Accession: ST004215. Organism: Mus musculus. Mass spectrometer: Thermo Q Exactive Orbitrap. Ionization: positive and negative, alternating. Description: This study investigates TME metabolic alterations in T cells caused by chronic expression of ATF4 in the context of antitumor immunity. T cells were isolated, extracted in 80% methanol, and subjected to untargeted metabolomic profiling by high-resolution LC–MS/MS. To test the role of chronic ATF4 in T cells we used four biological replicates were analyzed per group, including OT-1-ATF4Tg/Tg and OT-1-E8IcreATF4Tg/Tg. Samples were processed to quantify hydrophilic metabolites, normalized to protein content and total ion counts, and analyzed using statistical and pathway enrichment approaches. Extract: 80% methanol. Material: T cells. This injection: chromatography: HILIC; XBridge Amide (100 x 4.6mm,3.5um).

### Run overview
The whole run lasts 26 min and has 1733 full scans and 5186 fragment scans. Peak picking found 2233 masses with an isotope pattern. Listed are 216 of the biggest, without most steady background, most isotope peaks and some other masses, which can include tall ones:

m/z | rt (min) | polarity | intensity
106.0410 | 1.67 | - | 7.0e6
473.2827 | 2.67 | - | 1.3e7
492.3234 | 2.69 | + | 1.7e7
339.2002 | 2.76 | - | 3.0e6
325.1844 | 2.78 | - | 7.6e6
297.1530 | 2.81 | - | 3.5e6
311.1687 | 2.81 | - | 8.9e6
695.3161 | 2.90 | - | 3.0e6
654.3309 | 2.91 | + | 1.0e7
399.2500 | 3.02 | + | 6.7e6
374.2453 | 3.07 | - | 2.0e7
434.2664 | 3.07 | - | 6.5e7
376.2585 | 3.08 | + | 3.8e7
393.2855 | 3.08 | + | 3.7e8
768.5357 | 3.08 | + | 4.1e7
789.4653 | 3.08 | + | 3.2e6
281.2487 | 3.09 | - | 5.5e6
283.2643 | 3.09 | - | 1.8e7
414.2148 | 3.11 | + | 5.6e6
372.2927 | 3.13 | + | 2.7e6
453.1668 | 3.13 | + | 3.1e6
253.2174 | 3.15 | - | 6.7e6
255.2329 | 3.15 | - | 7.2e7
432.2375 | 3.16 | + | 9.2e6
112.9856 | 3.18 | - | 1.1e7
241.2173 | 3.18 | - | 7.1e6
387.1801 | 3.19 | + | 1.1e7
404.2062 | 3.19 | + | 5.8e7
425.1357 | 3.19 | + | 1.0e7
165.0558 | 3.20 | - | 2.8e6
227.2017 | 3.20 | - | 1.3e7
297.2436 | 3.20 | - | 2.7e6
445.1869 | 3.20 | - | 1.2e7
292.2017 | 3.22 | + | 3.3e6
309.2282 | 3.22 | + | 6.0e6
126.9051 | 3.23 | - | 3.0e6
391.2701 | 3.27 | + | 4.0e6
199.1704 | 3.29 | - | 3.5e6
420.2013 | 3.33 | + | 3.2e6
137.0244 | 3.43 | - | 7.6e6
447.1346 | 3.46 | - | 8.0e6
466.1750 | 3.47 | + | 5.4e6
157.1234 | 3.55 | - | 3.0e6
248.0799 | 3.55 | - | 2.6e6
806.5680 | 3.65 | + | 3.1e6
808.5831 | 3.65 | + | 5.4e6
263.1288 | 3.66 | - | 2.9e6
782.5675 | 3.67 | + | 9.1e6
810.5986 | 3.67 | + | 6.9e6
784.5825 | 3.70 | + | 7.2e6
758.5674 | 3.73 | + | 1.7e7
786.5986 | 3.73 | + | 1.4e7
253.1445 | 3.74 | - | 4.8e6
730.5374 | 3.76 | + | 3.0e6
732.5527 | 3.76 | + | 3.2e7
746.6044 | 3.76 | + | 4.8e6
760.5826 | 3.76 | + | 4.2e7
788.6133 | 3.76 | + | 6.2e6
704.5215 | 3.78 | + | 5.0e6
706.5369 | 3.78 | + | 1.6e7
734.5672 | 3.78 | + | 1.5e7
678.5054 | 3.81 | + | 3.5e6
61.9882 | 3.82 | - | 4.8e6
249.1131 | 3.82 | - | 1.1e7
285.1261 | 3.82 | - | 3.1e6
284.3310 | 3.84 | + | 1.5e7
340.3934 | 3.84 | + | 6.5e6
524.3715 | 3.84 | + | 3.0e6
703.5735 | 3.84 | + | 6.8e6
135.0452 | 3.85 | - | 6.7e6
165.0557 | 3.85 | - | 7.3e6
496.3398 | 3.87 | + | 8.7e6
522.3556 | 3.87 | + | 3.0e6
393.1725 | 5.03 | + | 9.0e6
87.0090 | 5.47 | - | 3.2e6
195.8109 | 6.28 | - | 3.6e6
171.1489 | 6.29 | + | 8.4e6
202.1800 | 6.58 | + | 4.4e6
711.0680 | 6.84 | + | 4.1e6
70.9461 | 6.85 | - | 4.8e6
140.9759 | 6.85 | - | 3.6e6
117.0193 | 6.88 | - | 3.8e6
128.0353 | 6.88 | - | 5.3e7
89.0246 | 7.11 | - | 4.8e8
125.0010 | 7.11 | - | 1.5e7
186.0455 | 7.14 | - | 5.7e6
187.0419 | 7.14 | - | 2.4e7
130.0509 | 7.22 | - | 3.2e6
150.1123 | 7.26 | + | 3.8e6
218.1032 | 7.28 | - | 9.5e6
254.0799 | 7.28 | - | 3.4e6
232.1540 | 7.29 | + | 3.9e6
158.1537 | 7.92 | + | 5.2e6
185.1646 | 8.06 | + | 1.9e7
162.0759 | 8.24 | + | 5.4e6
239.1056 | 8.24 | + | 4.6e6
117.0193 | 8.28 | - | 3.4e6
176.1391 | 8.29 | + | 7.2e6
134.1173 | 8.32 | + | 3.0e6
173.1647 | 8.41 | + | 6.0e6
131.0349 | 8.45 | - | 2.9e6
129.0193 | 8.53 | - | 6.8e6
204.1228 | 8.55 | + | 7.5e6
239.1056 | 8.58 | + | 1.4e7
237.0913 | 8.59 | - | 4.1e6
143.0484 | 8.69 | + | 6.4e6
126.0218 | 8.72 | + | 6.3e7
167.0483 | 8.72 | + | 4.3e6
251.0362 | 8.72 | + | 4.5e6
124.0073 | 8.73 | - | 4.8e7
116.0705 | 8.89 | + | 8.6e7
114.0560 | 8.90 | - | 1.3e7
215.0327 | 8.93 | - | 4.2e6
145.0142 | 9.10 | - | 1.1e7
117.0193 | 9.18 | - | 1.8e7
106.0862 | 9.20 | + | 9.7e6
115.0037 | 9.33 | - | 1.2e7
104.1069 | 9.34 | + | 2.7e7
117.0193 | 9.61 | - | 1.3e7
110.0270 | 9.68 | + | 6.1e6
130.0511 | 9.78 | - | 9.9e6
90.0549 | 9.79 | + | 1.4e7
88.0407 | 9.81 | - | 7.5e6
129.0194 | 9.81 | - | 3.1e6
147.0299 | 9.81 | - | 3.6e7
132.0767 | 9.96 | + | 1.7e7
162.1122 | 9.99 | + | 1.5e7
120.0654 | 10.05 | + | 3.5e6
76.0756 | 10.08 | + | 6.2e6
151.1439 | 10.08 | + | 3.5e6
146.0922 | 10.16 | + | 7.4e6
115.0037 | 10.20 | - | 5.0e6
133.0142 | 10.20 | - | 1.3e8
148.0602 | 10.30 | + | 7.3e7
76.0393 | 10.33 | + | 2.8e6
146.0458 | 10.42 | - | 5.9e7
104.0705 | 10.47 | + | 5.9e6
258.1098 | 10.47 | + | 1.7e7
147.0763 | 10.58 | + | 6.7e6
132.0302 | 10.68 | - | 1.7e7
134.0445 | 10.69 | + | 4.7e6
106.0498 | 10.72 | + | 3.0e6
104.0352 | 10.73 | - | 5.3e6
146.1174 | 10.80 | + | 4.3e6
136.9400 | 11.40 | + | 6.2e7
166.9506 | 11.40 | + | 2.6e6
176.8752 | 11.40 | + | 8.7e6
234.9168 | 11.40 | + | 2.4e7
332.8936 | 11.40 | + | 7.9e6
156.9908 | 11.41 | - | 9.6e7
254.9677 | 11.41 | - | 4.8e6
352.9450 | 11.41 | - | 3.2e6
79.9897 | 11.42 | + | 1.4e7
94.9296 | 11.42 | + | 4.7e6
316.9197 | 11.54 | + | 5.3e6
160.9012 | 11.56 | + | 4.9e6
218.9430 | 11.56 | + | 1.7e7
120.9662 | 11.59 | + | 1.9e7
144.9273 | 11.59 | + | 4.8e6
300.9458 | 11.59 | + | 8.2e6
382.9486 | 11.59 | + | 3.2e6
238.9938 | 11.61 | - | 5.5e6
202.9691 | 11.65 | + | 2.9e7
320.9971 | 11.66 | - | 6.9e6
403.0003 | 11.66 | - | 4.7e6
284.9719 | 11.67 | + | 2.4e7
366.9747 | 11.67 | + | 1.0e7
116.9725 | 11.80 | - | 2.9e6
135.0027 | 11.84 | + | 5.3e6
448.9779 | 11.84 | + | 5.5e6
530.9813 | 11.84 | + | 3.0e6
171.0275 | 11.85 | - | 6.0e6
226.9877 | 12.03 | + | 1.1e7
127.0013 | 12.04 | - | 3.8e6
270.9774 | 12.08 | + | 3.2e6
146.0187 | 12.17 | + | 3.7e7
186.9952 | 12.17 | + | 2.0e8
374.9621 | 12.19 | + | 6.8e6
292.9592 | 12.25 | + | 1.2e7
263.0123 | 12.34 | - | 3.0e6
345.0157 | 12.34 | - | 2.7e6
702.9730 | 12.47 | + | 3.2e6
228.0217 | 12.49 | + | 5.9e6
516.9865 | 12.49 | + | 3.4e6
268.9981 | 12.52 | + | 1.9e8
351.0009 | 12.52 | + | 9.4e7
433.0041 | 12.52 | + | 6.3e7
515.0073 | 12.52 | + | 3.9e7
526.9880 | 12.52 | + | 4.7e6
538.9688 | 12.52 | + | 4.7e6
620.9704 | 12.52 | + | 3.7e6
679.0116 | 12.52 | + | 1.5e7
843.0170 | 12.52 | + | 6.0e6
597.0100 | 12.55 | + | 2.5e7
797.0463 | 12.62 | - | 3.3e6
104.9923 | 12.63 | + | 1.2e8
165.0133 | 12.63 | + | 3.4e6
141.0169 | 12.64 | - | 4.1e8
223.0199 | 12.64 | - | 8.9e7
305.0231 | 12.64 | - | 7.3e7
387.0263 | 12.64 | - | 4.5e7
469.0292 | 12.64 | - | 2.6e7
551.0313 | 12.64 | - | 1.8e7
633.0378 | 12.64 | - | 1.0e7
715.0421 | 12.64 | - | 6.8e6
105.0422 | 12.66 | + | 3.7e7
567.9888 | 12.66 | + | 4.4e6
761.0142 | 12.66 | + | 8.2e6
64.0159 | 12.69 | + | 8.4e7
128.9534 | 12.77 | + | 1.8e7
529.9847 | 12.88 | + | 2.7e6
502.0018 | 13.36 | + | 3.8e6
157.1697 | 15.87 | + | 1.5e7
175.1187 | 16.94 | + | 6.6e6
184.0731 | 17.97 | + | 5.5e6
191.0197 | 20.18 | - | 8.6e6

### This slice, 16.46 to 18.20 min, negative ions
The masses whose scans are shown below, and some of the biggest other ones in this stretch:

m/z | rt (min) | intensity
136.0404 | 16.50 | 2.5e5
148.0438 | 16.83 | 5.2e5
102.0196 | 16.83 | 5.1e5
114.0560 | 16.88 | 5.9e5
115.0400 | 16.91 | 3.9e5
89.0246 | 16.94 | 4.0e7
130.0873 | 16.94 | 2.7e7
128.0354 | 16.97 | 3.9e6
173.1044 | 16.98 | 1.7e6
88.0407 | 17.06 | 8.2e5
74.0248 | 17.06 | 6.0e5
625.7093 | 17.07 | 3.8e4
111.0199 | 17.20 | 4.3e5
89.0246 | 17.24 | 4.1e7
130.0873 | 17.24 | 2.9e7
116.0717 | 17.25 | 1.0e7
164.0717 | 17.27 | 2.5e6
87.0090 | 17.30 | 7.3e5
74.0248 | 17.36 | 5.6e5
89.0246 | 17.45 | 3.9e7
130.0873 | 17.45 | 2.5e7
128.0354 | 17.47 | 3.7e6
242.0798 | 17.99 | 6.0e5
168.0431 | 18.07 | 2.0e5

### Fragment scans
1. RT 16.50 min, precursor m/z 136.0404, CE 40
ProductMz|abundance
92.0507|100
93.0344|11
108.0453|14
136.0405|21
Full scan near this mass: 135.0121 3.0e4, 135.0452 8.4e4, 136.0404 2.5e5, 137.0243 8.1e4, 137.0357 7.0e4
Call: Ion C7H6NO2-, likely [M-H]- of C7H7NO2; structure open.
Assigned peaks: 92.0507 C6H6N- loss of CO2; 93.0344 C6H5O- loss of HNCO; 108.0453 C6H6NO- loss of CO; 136.0405 C7H6NO2- precursor
Possible structures for C7H7NO2 [M-H]- (probability): 5% 2-Aminobenzoic acid, Nc1ccccc1C(=O)O; 3% N-hydroxy-N-phenylformamide, O=CN(O)c1ccccc1; 3% 4-aminobenzoic acid, Nc1ccc(C(=O)O)cc1; 89% none of these

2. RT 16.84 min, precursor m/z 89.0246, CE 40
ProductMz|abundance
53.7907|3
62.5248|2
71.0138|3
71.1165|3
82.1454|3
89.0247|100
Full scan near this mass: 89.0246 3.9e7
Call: Ion formula probably C3H5O3-. A better scan would help confirm this.

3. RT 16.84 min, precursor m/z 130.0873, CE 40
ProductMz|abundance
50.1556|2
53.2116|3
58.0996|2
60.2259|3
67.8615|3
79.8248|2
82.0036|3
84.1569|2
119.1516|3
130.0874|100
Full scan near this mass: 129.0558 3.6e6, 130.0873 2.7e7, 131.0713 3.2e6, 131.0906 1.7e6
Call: Composition C6H12NO2-; not identified further. A better scan would help confirm this.

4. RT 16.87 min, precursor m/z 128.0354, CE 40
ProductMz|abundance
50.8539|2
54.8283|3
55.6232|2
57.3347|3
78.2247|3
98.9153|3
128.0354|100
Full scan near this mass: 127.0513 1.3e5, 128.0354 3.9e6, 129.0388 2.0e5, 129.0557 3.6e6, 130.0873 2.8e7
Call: Ion formula probably C5H6NO3-. A better scan would help confirm this.

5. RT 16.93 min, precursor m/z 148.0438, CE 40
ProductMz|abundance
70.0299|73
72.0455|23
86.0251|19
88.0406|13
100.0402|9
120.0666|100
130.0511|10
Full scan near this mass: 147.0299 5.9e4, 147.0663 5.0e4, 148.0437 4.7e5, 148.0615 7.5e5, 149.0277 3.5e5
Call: Composition C5H10NO2S-; not identified further. The spectrum may be mixed.
Assigned peaks: 70.0299 C3H4NO- loss of C2H6OS; 72.0455 C3H6NO- loss of C2H4OS; 86.0251 C3H4NO2- loss of C2H6S; 88.0406 C3H6NO2- loss of C2H4S; 100.0402 C4H6NO2- loss of CH4S

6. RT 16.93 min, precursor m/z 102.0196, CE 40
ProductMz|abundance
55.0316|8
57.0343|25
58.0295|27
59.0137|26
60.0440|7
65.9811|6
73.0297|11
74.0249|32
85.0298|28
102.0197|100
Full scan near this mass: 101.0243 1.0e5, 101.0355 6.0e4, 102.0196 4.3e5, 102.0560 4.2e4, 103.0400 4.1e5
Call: Tentatively N-formylglycine, O=CNCC(=O)O (C3H5NO3, [M-H]-).

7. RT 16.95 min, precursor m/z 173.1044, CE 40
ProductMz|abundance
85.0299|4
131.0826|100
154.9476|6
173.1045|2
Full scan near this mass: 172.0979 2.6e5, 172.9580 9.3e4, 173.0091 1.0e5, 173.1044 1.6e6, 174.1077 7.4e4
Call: Arginine, NC(N)=NCCCC(N)C(=O)O; C6H14N4O2, [M-H]-. No standard was run.
Assigned peaks: 85.0299 C4H5O2- loss of C2H8N4; 131.0826 C5H11N2O2- loss of CH2N2; 173.1045 C6H13N4O2- precursor
Possible structures for C6H14N4O2 [M-H]- (probability): 92% Arginine, NC(N)=NCCCC(N)C(=O)O; 8% none of these

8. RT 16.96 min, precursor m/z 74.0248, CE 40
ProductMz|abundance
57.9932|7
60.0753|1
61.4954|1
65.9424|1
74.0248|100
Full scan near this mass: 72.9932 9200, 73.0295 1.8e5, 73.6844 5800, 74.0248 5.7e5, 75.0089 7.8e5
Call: Ion C2H4NO2-, likely [M-H]- of C2H5NO2; structure open.
Assigned peaks: 57.9932 CNO2- loss of CH4; 74.0248 C2H4NO2- precursor
Possible structures for C2H5NO2 [M-H]- (probability): 30% Acetohydroxamic acid, CC(=O)NO; 3% Glycine, NCC(=O)O; 67% none of these

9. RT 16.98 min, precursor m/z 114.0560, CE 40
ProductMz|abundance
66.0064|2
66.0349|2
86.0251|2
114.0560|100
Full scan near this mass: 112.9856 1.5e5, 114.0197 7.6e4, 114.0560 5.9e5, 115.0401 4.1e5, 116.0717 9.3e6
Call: Ion C5H8NO2-, likely [M-H]- of C5H9NO2; structure open.
Assigned peaks: 66.0349 C4H4N- loss of CH4O2; 86.0251 C3H4NO2- loss of C2H4; 114.0560 C5H8NO2- precursor

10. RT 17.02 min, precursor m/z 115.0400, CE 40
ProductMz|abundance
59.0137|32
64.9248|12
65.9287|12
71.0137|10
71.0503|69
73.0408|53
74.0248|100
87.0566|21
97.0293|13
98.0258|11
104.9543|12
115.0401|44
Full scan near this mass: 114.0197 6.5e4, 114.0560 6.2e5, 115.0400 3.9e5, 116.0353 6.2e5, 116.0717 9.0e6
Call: Ion C5H7O3-, likely [M-H]- of C5H8O3; structure open. Some main peaks are unassigned, so the spectrum may be mixed.

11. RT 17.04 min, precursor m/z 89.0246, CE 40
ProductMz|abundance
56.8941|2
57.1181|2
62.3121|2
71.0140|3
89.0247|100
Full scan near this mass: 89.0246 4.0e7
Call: Ion formula probably C3H5O3-.

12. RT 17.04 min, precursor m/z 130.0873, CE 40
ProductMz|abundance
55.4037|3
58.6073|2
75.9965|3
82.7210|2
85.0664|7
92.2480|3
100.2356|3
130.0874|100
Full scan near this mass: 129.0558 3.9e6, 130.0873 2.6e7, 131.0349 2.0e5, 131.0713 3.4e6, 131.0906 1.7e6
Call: Composition C6H12NO2-; not identified further. A better scan would help confirm this.

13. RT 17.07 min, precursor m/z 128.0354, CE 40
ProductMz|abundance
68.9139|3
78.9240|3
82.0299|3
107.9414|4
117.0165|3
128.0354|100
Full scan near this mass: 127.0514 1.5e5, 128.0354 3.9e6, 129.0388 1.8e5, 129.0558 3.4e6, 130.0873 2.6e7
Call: Ion formula probably C5H6NO3-.

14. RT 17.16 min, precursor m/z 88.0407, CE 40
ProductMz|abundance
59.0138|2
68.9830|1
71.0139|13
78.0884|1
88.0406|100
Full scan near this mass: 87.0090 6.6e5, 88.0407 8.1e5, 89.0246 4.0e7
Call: Ion C3H6NO2-, likely [M-H]- of C3H7NO2; structure open.
Assigned peaks: 59.0138 C2H3O2- loss of CH3N; 71.0139 C3H3O2- loss of NH3; 88.0406 C3H6NO2- precursor
Possible structures for C3H7NO2 [M-H]- (probability): 48% beta-Alanine, NCCC(=O)O; 4% Alanine, CC(N)C(=O)O; 48% none of these

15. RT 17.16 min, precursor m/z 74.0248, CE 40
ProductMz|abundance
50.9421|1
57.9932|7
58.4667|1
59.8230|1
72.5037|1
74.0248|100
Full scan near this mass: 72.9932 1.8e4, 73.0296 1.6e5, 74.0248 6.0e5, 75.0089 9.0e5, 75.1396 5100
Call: Composition C2H4NO2-; not identified further. May be an in-source fragment.
Assigned peaks: 57.9932 CNO2- loss of CH4; 74.0248 C2H4NO2- precursor

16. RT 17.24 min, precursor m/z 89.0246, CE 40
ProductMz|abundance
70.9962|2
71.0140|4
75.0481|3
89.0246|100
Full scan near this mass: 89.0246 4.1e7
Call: Ion formula probably C3H5O3-.

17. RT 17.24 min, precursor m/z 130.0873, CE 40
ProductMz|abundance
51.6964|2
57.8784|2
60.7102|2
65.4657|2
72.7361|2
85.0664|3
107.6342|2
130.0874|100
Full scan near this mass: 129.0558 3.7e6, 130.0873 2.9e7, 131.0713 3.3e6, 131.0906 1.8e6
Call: Composition C6H12NO2-; not identified further. A better scan would help confirm this.

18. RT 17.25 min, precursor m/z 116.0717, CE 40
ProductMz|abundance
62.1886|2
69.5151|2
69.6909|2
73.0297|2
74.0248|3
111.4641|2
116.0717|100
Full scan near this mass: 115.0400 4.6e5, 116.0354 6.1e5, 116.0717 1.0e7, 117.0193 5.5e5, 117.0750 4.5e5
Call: Composition C5H10NO2-; not identified further.

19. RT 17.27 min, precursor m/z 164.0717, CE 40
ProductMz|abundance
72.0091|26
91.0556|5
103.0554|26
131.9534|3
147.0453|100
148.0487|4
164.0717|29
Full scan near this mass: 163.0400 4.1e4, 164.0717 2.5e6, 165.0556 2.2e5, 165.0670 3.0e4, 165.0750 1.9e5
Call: [M-H]- of C9H11NO2, probably Phenylalanine, NC(Cc1ccccc1)C(=O)O.
Assigned peaks: 72.0091 C2H2NO2- loss of C7H8; 91.0556 C7H7- from *Cc1ccccc1; 103.0554 C8H7- loss of CH3NO2; 147.0453 C9H7O2- loss of NH3; 164.0717 C9H10NO2- precursor
Possible structures for C9H11NO2 [M-H]- (probability): 74% Phenylalanine, NC(Cc1ccccc1)C(=O)O; 26% none of these

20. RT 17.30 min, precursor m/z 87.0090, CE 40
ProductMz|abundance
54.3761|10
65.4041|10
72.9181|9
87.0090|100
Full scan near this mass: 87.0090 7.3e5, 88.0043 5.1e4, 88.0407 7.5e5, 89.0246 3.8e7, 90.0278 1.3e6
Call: Composition C3H3O3-; not identified further. A better scan would help confirm this.

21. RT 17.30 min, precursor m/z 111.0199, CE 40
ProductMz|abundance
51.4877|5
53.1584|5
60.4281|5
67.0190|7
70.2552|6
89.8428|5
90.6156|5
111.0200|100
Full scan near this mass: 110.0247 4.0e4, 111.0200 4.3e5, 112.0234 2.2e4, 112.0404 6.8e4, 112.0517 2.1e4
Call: Composition C4H3N2O2-; not identified further. A better scan would help confirm this.

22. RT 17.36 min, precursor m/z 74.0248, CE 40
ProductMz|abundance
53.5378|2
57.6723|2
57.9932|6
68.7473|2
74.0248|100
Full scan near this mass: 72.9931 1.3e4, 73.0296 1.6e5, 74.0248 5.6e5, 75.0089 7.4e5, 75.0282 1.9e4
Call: Ion formula probably C2H4NO2-. A better scan would help confirm this.
Assigned peaks: 57.9932 CNO2- loss of CH4; 74.0248 C2H4NO2- precursor
Possible structures for C2H5NO2 [M-H]- (probability): 21% Acetohydroxamic acid, CC(=O)NO; 79% none of these

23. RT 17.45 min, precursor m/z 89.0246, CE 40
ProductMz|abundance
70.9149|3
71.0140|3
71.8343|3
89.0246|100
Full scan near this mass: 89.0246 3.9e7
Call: Composition C3H5O3-; not identified further. A better scan would help confirm this.

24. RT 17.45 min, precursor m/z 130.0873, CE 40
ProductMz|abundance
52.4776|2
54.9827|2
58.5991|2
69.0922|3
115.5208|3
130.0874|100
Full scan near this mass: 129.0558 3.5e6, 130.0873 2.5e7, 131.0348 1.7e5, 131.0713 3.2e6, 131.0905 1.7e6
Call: Composition C6H12NO2-; not identified further. A better scan would help confirm this.

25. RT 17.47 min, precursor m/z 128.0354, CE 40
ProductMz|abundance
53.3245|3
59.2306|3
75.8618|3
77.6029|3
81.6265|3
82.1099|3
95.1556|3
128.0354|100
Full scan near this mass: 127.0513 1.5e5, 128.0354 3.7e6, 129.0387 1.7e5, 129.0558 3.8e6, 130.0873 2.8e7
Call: Ion formula probably C5H6NO3-. A better scan would help confirm this.

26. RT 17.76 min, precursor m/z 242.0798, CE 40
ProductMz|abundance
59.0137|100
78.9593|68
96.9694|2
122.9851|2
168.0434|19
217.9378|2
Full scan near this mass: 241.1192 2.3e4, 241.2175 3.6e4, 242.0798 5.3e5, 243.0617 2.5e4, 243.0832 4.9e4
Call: Composition C7H17NO6P-; not identified further.
Assigned peaks: 59.0137 C2H3O2-; 78.9593 O3P-; 168.0434 C4H11NO4P- loss of C3H6O2

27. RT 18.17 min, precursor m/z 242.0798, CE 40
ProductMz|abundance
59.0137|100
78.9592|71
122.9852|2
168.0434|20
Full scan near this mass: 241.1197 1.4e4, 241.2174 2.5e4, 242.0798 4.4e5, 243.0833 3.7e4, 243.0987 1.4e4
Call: Composition C7H17NO6P-; not identified further.
Assigned peaks: 59.0137 C2H3O2-; 78.9592 O3P-; 168.0434 C4H11NO4P- loss of C3H6O2

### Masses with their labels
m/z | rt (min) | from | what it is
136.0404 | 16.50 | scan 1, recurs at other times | probably C7H7NO2 [M-H]- (perhaps background, or a peak's tail)
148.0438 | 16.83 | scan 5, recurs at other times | C5H10NO2S- (the spectrum may be mixed) (perhaps background, or a peak's tail)
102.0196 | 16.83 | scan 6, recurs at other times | tentatively N-formylglycine, C3H5NO3 [M-H]- (perhaps background, or a peak's tail)
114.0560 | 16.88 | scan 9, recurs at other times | probably C5H9NO2 [M-H]- (perhaps background, or a peak's tail)
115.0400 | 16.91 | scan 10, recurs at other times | probably C5H8O3 [M-H]- (the spectrum may be mixed) (perhaps background, or a peak's tail)
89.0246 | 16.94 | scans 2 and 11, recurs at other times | tentatively C3H5O3- (perhaps background, or a peak's tail)
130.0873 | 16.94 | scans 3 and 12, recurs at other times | probably C6H12NO2- (perhaps background, or a peak's tail)
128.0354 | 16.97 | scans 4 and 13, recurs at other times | tentatively C5H6NO3- (perhaps background, or a peak's tail)
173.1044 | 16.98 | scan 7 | Arginine, C6H14N4O2 [M-H]-
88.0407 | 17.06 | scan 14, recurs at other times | probably C3H7NO2 [M-H]- (perhaps background, or a peak's tail)
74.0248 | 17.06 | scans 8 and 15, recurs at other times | probably C2H5NO2 [M-H]- (perhaps background, or a peak's tail)
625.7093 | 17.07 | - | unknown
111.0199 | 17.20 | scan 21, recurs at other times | probably C4H3N2O2- (perhaps background, or a peak's tail)
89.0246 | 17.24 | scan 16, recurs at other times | tentatively C3H5O3- (perhaps background, or a peak's tail)
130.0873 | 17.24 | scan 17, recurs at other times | probably C6H12NO2- (perhaps background, or a peak's tail)
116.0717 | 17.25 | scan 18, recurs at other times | probably C5H10NO2- (perhaps background, or a peak's tail)
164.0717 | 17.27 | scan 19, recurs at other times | likely Phenylalanine, C9H11NO2 [M-H]- (perhaps background, or a peak's tail)
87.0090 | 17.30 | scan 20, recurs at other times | probably C3H3O3- (perhaps background, or a peak's tail)
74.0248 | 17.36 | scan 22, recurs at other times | tentatively C2H4NO2- (perhaps background, or a peak's tail)
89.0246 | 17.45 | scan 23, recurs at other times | probably C3H5O3- (perhaps background, or a peak's tail)
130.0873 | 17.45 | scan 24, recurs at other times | probably C6H12NO2- (perhaps background, or a peak's tail)
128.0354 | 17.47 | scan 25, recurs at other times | tentatively C5H6NO3- (perhaps background, or a peak's tail)
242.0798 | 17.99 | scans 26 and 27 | C7H17NO6P-
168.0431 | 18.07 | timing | probably an in-source fragment of the molecule that gives 242.0798 (C7H17NO6P-)